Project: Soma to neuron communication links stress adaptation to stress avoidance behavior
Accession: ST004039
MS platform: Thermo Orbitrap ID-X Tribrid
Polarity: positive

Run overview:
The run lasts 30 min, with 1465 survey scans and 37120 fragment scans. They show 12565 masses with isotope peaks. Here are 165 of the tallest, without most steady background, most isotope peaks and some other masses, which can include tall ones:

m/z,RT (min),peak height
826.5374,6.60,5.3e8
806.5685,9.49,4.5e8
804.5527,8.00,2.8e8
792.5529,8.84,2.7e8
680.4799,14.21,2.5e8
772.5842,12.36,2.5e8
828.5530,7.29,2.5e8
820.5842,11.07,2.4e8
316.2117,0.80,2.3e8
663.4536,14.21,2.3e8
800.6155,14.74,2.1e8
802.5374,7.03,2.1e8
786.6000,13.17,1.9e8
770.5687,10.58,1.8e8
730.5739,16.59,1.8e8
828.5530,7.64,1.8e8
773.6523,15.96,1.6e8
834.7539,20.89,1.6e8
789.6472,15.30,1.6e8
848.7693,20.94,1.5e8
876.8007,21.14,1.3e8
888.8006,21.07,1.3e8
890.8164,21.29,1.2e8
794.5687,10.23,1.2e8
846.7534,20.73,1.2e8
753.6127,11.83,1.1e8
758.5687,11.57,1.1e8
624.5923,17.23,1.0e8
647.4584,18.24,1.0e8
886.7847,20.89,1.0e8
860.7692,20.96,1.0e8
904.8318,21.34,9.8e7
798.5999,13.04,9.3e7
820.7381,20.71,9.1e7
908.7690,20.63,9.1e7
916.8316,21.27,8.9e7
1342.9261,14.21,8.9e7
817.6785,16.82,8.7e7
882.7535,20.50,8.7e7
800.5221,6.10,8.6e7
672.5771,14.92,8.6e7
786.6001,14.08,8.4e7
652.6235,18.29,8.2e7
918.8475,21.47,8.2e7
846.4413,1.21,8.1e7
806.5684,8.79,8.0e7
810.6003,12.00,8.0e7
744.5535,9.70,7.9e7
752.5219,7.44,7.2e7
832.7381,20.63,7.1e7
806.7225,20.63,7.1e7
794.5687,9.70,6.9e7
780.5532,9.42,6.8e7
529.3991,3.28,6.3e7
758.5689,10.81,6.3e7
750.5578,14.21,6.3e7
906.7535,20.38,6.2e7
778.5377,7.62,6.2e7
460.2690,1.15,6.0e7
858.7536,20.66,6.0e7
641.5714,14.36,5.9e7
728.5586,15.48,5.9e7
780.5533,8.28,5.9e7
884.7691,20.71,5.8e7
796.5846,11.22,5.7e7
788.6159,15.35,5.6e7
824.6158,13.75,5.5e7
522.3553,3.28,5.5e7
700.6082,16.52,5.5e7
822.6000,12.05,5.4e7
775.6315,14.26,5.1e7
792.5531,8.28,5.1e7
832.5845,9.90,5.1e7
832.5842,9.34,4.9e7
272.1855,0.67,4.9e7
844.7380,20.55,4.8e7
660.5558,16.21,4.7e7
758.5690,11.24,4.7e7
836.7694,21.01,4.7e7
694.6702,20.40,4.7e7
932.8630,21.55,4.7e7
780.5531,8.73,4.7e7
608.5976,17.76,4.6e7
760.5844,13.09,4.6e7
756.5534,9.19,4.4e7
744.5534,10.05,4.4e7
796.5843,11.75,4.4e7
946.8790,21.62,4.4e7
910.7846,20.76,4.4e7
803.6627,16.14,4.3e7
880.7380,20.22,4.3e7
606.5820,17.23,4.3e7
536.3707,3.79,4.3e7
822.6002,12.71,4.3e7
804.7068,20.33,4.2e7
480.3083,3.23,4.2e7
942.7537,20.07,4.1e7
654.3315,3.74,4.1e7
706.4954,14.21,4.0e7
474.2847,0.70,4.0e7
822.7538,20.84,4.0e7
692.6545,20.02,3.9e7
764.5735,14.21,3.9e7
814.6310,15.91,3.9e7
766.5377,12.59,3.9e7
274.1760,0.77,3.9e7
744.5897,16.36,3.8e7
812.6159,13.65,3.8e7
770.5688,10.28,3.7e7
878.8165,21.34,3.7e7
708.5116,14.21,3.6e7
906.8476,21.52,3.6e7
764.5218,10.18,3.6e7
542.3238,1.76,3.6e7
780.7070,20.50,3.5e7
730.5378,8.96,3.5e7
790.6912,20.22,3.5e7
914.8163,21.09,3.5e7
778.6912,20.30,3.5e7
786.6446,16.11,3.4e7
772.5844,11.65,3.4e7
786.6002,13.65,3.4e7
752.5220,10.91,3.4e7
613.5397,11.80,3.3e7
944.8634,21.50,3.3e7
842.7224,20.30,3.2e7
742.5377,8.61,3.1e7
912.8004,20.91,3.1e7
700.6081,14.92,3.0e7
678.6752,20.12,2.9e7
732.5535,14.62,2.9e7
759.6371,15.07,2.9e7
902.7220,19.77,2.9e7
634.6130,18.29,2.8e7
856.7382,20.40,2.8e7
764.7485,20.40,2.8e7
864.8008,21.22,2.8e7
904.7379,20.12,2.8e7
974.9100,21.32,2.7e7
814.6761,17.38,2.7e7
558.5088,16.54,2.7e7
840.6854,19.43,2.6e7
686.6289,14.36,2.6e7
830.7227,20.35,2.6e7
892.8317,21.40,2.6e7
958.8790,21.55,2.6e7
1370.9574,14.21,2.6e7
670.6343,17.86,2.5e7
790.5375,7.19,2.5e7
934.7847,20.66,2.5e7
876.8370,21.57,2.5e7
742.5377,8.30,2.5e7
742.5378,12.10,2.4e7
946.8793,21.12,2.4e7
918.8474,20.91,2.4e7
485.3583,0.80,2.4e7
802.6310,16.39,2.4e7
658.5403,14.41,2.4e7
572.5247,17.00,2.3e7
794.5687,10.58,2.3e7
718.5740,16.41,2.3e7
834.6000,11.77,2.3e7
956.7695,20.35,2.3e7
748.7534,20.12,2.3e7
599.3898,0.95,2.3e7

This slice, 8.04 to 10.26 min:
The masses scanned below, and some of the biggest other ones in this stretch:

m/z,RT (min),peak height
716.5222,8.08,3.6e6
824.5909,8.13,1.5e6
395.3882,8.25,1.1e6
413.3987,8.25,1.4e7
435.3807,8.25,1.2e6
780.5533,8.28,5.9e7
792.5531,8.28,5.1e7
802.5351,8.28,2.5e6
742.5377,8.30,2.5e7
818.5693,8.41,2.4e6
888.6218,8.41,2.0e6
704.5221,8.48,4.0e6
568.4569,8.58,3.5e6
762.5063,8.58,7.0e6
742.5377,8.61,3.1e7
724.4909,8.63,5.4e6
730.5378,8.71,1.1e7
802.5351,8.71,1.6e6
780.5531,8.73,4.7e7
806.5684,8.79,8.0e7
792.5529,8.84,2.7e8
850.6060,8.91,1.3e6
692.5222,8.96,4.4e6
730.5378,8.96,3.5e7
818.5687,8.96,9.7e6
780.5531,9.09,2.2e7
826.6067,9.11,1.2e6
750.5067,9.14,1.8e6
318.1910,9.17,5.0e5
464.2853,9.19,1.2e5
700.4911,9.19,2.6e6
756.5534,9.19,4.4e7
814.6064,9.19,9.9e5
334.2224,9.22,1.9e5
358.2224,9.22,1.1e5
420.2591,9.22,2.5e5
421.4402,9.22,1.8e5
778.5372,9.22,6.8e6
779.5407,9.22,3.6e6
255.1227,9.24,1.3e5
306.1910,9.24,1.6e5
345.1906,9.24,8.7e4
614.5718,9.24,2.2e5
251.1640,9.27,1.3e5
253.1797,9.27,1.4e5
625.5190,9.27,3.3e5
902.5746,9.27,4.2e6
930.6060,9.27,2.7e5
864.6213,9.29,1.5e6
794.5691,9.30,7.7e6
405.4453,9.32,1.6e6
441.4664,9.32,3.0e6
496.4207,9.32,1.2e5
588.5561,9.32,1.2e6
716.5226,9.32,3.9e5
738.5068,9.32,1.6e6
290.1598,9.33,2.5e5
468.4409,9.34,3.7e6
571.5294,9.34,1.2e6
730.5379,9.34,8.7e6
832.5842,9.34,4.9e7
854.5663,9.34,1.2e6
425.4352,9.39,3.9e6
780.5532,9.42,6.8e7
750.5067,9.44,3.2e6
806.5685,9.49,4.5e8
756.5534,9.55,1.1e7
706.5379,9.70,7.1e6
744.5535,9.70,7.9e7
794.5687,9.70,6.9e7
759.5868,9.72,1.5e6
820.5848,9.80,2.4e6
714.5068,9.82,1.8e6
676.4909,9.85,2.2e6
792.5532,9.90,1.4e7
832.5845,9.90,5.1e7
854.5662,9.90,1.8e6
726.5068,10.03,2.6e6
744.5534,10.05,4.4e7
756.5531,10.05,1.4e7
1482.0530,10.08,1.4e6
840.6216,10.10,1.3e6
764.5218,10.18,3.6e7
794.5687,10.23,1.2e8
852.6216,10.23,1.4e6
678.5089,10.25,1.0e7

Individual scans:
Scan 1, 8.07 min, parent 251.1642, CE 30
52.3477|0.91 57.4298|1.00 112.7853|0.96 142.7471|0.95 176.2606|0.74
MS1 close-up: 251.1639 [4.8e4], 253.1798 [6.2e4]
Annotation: Tentative composition C15H23O3+. A better scan would help confirm this. Some main peaks are unassigned, so the spectrum may be mixed.

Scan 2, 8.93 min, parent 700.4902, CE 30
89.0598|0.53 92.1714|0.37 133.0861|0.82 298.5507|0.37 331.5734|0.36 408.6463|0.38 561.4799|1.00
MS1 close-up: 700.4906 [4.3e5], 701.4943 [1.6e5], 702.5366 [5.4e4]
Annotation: Tentative composition C38H71NO8P+. A better scan would help confirm this. Estimated probability 0.82.

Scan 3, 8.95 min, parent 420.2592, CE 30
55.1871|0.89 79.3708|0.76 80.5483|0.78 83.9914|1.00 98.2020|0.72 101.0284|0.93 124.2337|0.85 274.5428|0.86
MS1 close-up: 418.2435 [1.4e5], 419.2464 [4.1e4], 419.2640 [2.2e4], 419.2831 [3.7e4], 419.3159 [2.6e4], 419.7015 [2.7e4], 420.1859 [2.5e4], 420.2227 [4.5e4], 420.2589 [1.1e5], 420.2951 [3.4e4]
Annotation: Tentative composition C20H38NO8+. This ion alone may not settle the call. Some main peaks are unassigned, so the spectrum may be mixed. The spectrum may be mixed.

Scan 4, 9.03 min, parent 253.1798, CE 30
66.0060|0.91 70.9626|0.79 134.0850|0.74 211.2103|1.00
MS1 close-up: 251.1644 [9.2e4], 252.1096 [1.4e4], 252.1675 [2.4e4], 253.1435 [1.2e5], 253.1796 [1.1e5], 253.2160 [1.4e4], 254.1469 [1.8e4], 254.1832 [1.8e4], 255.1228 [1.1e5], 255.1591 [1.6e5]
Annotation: Tentative composition C15H25O3+. A better scan would help confirm this. Some main peaks are unassigned, so the spectrum may be mixed. The spectrum may be mixed.

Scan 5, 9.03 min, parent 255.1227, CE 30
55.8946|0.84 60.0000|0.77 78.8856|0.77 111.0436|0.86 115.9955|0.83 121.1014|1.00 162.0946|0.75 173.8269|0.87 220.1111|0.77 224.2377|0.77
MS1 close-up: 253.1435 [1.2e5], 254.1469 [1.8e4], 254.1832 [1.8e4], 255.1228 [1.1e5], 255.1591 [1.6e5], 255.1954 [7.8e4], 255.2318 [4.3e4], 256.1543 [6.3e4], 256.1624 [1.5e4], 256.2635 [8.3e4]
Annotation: Tentative composition C13H19O5+. This ion alone may not settle the call. Some main peaks are unassigned, so the spectrum may be mixed. The spectrum may be mixed.

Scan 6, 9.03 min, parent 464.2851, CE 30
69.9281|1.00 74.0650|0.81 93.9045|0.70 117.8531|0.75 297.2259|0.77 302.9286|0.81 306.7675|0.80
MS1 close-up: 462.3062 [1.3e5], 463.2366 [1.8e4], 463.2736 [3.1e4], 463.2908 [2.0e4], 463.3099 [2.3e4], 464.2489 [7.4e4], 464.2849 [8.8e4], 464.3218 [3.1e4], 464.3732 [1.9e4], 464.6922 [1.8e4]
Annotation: Tentative composition C22H42NO9+. This ion alone may not settle the call. Some main peaks are unassigned, so the spectrum may be mixed. The spectrum may be mixed.

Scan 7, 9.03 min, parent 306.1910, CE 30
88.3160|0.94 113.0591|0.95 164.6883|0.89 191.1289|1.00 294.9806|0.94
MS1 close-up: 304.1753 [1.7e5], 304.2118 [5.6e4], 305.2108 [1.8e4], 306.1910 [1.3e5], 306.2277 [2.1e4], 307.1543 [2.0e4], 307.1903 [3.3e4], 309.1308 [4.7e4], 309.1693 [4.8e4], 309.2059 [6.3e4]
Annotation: Tentative composition C14H28NO6+. A better scan would help confirm this. Some main peaks are unassigned, so the spectrum may be mixed.

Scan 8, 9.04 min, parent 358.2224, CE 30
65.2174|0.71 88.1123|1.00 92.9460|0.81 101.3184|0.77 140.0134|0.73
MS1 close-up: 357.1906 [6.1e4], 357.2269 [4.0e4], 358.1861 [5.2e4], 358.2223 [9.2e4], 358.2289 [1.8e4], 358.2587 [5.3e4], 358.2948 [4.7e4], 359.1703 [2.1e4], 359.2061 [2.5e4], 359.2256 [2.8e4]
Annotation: Tentative composition C18H32NO6+. This ion alone may not settle the call. Some main peaks are unassigned, so the spectrum may be mixed. The spectrum may be mixed.

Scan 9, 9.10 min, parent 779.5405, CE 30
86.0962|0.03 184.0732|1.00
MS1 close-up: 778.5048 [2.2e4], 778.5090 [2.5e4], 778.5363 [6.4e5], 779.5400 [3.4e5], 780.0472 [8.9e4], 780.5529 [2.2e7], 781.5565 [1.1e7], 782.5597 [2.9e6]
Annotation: Tentative composition C44H77NO8P+.

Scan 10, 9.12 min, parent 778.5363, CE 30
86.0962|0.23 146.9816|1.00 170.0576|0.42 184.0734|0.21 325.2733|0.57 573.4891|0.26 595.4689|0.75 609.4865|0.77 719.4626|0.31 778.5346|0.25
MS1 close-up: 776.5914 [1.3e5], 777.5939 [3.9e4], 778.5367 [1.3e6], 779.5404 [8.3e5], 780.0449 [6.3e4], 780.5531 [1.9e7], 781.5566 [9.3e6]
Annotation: C42H78NNaO8P+; most likely C42H78NO8P as [M+Na]+. No structure assigned. Estimated probability 0.88. Likely class: Glycerophospholipids. A better scan would help confirm this.
Annotated peaks:
- 86.0962 C5H12N+
- 146.9816 C2H5NaO4P+
- 325.2733 C20H37O3+
- 573.4891 C40H63NO+•
- 609.4865 C40H65O4+
- 719.4626 C39H69NaO8P+ (loss of C3H9N)
- 778.5346 precursor

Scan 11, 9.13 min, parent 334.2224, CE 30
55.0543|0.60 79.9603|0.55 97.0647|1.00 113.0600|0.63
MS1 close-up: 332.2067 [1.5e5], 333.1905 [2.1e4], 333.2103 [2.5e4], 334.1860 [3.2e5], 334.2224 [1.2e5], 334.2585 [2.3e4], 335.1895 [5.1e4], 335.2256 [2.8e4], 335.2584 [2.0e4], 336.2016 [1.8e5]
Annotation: Tentative composition C16H32NO6+. Estimated probability 0.77. The spectrum may be mixed.
Chance of each structure for C16H28O6 [M+NH4]+:
- C=C(OCOCCCCOC(=O)C(=C)C(C)(C)O)C(C)(C)O (0.28)
- none of these (0.72)
Annotated peaks:
- 55.0543 C4H7+
- 97.0647 C6H9O+
- 113.0600 C6H9O2+

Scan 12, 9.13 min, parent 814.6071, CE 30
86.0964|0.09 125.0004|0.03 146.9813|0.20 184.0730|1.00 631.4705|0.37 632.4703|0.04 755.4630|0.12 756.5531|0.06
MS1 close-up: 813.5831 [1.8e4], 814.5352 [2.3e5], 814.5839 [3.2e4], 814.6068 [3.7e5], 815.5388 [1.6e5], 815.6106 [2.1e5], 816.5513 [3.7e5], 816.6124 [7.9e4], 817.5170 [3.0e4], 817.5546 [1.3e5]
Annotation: Tentative composition C44H85N3O8P+. This ion alone may not settle the call. Estimated probability 0.68.
Annotated peaks:
- 86.0964 C5H12N+
- 184.0730 C5H15NO4P+
- 756.5531 C42H79NO8P+ (loss of C2H6N2)

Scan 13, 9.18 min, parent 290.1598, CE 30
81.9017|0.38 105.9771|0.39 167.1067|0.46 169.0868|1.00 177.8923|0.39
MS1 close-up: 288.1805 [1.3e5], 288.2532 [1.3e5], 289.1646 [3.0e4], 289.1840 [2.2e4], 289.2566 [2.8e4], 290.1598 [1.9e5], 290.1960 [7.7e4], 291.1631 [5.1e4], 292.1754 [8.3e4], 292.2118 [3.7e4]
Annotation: Ion formula C13H24NO6+; adduct and structure open. A better scan would help confirm this.

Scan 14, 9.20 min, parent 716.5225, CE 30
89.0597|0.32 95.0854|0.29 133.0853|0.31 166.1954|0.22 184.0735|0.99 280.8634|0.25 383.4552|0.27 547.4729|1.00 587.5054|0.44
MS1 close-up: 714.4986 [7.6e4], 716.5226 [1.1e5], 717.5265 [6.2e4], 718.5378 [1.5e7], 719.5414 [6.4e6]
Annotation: Tentative composition C39H75NO8P+. Estimated probability 0.90. Likely class: Glycerophospholipids.
Annotated peaks:
- 95.0854 C7H11+
- 184.0735 C5H15NO4P+
- 547.4729 C38H61NO+•

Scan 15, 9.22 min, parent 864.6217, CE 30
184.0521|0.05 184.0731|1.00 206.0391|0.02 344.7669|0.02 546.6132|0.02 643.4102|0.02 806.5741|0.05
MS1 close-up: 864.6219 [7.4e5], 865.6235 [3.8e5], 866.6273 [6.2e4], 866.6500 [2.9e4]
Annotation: Tentative composition C48H87N3O8P+. This ion alone may not settle the call. Estimated probability 0.65.
Annotated peaks:
- 184.0731 C5H15NO4P+

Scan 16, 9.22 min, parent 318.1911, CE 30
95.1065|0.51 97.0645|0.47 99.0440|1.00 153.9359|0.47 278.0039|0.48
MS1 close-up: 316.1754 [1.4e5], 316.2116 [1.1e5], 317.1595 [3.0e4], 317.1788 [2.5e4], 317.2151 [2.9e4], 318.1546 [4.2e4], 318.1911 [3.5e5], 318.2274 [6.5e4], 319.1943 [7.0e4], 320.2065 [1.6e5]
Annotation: Ion formula C15H28NO6+; adduct and structure open. A better scan would help confirm this. Estimated probability 0.93.
Annotated peaks:
- 97.0645 C6H9O+
- 99.0440 C5H7O2+

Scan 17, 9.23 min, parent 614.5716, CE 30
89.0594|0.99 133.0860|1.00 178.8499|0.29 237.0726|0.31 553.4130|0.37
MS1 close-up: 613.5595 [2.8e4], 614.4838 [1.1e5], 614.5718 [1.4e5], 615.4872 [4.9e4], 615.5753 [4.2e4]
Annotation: Tentative composition C37H76NO5+. Estimated probability 0.71.

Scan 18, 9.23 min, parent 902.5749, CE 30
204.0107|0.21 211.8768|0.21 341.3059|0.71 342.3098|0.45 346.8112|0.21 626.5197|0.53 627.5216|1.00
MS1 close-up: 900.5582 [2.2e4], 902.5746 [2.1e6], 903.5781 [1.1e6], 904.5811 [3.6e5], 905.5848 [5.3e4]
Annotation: Tentative composition C47H85NO13P+. A better scan would help confirm this. Estimated probability 0.70.
Annotated peaks:
- 341.3059 C24H39N+•
- 627.5216 C40H69NO4+•

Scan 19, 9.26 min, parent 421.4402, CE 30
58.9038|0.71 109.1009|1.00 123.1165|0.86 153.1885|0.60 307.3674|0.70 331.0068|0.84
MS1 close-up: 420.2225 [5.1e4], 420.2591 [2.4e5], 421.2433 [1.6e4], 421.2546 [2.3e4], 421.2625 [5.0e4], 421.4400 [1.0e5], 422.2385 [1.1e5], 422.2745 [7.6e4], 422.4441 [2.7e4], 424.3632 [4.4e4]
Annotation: Tentative composition C29H57O+. Possibly formed in the source. Some main peaks are unassigned, so the spectrum may be mixed. The spectrum may be mixed.

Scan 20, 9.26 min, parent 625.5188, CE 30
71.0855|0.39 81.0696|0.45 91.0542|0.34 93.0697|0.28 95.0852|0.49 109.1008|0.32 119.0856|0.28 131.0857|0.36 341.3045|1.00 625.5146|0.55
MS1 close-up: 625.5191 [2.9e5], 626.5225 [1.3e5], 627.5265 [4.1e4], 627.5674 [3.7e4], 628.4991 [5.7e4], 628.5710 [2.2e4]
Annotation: Tentative composition C41H69O4+. Estimated probability 0.75.
Annotated peaks:
- 71.0855 C5H11+
- 81.0696 C6H9+
- 91.0542 C7H7+
- 93.0697 C7H9+
- 95.0852 C7H11+
- 109.1008 C8H13+
- 119.0856 C9H11+
- 131.0857 C10H11+
- 341.3045 C21H41O3+
- 625.5146 precursor

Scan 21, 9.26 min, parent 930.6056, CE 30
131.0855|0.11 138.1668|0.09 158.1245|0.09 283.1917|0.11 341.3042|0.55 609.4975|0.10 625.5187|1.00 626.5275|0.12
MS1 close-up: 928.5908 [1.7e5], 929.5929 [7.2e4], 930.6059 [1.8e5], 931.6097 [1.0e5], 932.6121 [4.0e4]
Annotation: A weak lead: PI 40:5, C49H85O13P, [M+NH4]+. Estimated probability 0.70.
Annotated peaks:
- 131.0855 C10H11+
- 283.1917 C19H25NO+•
- 341.3042 C21H41O3+
- 609.4975 C37H70O4P+
- 625.5187 C41H69O4+
- 626.5275 C37H73NO4P+

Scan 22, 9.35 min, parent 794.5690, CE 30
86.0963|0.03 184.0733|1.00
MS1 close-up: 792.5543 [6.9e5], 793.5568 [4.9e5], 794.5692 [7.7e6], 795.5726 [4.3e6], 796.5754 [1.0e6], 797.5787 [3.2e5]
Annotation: C45H81NO8P+; most likely C45H80NO8P as [M+H]+. No structure assigned. Estimated probability 1.00. Likely class: Glycerophospholipids.
Annotated peaks:
- 184.0733 C5H15NO4P+

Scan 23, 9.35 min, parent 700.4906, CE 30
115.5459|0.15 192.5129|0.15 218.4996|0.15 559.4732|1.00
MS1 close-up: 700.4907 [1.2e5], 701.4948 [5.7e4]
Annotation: Ion formula C38H71NO8P+; adduct and structure open. A better scan would help confirm this.

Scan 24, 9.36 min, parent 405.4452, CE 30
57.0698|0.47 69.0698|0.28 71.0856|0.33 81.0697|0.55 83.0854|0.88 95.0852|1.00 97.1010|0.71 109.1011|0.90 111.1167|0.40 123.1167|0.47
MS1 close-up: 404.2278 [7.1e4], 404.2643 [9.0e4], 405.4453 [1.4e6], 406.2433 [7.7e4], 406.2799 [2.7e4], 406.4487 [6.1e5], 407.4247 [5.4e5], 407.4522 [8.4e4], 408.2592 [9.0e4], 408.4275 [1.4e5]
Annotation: Tentative composition C29H57+. Estimated probability 0.88.
Annotated peaks:
- 57.0698 C4H9+
- 69.0698 C5H9+
- 71.0856 C5H11+
- 81.0697 C6H9+
- 83.0854 C6H11+
- 95.0852 C7H11+
- 97.1010 C7H13+
- 109.1011 C8H13+
- 111.1167 C8H15+
- 123.1167 C9H15+

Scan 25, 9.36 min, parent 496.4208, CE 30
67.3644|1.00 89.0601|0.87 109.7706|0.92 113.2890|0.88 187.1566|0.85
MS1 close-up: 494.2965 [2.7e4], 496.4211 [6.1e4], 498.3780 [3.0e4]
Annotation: Tentative composition C26H58NO7+. A better scan would help confirm this. Some main peaks are unassigned, so the spectrum may be mixed.

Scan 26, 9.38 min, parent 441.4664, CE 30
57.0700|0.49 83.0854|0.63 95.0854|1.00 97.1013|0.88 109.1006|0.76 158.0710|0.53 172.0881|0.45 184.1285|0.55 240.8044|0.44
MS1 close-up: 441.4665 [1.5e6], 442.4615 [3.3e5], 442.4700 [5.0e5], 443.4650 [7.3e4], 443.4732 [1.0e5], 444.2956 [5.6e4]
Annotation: Tentative composition C29H61O2+. Estimated probability 0.57.
Chance of each structure for C29H60O2 [M+H]+:
- Erythro-6,8-nonacosanediol, CCCCCCCCCCCCCCCCCCCCCC(O)CC(O)CCCCC (0.20)
- nonacosane-1,10-diol, CCCCCCCCCCCCCCCCCCCC(O)CCCCCCCCCO (0.04)
- nonacosane-3,10-diol, CCCCCCCCCCCCCCCCCCCC(O)CCCCCCC(O)CC (0.03)
- nonacosane-1,18-diol, CCCCCCCCCCCC(O)CCCCCCCCCCCCCCCCCO (0.03)
- nonacosane-9,10-diol, CCCCCCCCCCCCCCCCCCCC(O)C(O)CCCCCCCC (0.03)
- none of these (0.67)
Annotated peaks:
- 57.0700 C4H9+
- 83.0854 C6H11+
- 95.0854 C7H11+
- 97.1013 C7H13+
- 109.1006 C8H13+

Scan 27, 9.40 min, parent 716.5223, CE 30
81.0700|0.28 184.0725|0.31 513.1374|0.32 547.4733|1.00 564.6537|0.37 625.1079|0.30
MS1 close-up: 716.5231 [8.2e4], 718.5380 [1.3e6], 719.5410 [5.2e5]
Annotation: C39H75NO8P+; most likely C39H74NO8P as [M+H]+. No structure assigned. Estimated probability 0.82. Likely class: Glycerophospholipids.
Annotated peaks:
- 81.0700 C6H9+
- 184.0725 C5H15NO4P+
- 547.4733 C38H61NO+•

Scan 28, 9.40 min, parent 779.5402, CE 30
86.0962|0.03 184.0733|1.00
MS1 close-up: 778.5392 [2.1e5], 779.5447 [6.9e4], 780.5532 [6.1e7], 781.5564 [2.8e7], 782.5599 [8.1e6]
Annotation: Tentative composition C42H78NNaO8P+. Estimated probability 0.79. Likely class: Glycerophospholipids. The selected precursor is its M+1 isotope peak.

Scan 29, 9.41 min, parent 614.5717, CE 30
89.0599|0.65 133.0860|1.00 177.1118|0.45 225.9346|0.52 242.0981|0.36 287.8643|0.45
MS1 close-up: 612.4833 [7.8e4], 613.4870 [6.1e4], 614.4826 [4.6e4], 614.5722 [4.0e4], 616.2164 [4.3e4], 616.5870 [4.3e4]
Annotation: Tentative composition C37H76NO5+. The spectrum may be mixed.

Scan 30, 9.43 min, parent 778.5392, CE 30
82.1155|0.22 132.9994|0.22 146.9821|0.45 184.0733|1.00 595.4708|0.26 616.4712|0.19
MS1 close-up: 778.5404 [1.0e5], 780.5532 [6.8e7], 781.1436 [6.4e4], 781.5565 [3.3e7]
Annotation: C44H77NO8P+; most likely C44H76NO8P as [M+H]+. No structure assigned. Estimated probability 0.81. Likely class: Glycerophospholipids.
Annotated peaks:
- 184.0733 C5H15NO4P+
- 595.4708 C39H63O4+
- 616.4712 C41H62NO3+

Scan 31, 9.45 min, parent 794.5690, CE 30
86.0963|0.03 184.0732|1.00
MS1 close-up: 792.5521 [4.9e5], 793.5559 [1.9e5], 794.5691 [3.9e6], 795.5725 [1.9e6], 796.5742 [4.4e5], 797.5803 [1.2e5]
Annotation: C45H81NO8P+; most likely C45H80NO8P as [M+H]+. No structure assigned. Estimated probability 1.00. Likely class: Glycerophospholipids.
Annotated peaks:
- 184.0732 C5H15NO4P+

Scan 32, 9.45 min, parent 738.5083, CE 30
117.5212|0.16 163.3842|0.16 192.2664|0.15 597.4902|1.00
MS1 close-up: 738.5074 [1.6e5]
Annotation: Tentative composition C41H73NO8P+. A better scan would help confirm this.

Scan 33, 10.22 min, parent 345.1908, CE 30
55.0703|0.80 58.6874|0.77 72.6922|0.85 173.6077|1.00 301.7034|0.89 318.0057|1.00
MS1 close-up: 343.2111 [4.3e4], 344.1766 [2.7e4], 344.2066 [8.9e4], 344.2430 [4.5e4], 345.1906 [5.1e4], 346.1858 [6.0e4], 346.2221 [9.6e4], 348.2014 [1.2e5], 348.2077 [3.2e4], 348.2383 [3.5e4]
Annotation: Tentative composition C17H29O7+. This ion alone may not settle the call. Some main peaks are unassigned, so the spectrum may be mixed.

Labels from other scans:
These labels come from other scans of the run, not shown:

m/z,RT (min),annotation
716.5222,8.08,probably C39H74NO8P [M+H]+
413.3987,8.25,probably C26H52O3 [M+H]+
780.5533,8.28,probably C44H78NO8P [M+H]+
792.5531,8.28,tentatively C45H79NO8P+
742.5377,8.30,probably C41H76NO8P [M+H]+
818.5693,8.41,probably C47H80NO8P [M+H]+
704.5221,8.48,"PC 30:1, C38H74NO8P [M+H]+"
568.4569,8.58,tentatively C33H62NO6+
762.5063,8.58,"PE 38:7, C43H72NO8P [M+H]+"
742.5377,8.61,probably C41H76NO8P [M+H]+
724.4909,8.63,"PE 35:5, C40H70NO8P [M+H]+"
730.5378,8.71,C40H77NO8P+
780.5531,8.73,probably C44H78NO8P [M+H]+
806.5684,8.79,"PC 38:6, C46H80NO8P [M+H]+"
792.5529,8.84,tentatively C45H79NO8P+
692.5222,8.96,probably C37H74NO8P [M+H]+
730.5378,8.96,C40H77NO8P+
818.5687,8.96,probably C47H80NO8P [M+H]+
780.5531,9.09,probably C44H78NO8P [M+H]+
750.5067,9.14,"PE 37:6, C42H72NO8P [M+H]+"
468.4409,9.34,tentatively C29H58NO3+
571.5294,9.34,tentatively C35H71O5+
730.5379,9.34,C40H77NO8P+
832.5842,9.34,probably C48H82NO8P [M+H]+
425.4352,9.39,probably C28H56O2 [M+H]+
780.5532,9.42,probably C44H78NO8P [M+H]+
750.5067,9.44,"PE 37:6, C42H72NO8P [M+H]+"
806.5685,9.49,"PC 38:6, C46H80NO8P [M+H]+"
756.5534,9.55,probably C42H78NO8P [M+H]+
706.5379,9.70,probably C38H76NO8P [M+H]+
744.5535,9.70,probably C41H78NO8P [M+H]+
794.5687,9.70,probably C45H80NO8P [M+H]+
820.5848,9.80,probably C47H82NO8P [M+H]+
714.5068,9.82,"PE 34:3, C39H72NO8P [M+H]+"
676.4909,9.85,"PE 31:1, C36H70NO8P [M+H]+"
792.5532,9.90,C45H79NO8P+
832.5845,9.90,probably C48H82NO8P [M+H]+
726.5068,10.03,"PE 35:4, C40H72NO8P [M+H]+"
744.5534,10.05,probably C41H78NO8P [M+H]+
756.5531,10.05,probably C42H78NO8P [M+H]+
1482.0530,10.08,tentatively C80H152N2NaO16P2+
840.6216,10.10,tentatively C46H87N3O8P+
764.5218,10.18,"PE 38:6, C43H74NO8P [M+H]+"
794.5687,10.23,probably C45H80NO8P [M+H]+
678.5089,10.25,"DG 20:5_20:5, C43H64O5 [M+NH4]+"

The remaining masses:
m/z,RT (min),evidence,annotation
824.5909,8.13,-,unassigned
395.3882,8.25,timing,probably [M+H-H2O]+ of the molecule that gives 413.3987 (C26H52O3)
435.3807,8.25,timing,probably [M+Na]+ of the molecule that gives 413.3987 (C26H52O3)
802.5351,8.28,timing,probably [M+Na]+ of the molecule that gives 780.5533 (C44H78NO8P)
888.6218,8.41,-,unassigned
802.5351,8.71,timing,probably [M+Na]+ of the molecule that gives 780.5531 (C44H78NO8P)
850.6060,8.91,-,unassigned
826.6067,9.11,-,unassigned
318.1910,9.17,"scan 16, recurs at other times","probably C15H28NO6+ (perhaps background, or a peak's tail)"
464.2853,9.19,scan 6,tentatively C22H42NO9+ (the spectrum may be mixed)
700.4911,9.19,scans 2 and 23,tentatively C38H71NO8P+
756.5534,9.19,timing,probably [M+H]+ of the molecule that gives 778.5372 (C42H78NO8P)
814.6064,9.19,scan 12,tentatively C44H85N3O8P+
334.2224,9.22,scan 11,tentatively C16H32NO6+ (the spectrum may be mixed)
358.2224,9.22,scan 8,tentatively C18H32NO6+ (the spectrum may be mixed)
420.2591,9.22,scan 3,tentatively C20H38NO8+ (the spectrum may be mixed)
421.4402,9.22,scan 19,tentatively C29H57O+ (the spectrum may be mixed)
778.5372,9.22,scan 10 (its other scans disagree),probably C42H78NO8P [M+Na]+
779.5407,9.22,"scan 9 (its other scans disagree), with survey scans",probably an isotope peak of 778.5372
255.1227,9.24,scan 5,tentatively C13H19O5+ (the spectrum may be mixed)
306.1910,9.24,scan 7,tentatively C14H28NO6+ (the spectrum may be mixed)
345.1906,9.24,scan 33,tentatively C17H29O7+ (the spectrum may be mixed)
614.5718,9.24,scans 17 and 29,tentatively C37H76NO5+
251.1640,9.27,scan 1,tentatively C15H23O3+ (the spectrum may be mixed)
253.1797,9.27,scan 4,tentatively C15H25O3+ (the spectrum may be mixed)
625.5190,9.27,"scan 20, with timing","C41H69O4+, probably an in-source fragment of the molecule that gives 930.6060 (tentatively PI 40:5)"
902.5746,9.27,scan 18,tentatively C47H85NO13P+
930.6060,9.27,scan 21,"tentatively PI 40:5, C49H85O13P [M+NH4]+"
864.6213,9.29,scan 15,tentatively C48H87N3O8P+
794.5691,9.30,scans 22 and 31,probably C45H80NO8P [M+H]+
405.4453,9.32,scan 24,tentatively C29H57+
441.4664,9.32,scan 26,tentatively C29H61O2+
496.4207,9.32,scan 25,tentatively C26H58NO7+ (the spectrum may be mixed)
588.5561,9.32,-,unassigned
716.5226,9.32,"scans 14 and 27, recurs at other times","probably C39H74NO8P [M+H]+ (perhaps background, or a peak's tail)"
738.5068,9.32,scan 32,tentatively C41H73NO8P+
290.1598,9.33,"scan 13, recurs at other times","probably C13H24NO6+ (perhaps background, or a peak's tail)"
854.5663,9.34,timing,probably [M+Na]+ of the molecule that gives 832.5842 (C48H82NO8P)
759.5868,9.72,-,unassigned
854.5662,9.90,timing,probably [M+Na]+ of the molecule that gives 832.5845 (C48H82NO8P)
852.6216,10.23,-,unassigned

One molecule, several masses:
- At 8.25 min, 3 masses probably come from one molecule, C26H52O3: 413.3987 [M+H]+, 435.3807 [M+Na]+ and 395.3882 [M+H-H2O]+.
- At 8.28 min, 2 masses probably come from one molecule, C44H78NO8P: 780.5533 [M+H]+ and 802.5351 [M+Na]+.
- At 8.73 min, 2 masses probably come from one molecule, C44H78NO8P: 780.5531 [M+H]+ and 802.5351 [M+Na]+.
- At 9.22 min, 2 masses probably come from one molecule, C42H78NO8P: 778.5372 [M+Na]+ and 756.5534 [M+H]+.
- At 9.27 min, 2 masses probably come from one molecule, tentatively PI 40:5 (C49H85O13P): 930.6060 [M+NH4]+ and 625.5190 fragment.
- At 9.34 min, 2 masses probably come from one molecule, C48H82NO8P: 832.5842 [M+H]+ and 854.5663 [M+Na]+.
- At 9.90 min, 2 masses probably come from one molecule, C48H82NO8P: 832.5845 [M+H]+ and 854.5662 [M+Na]+.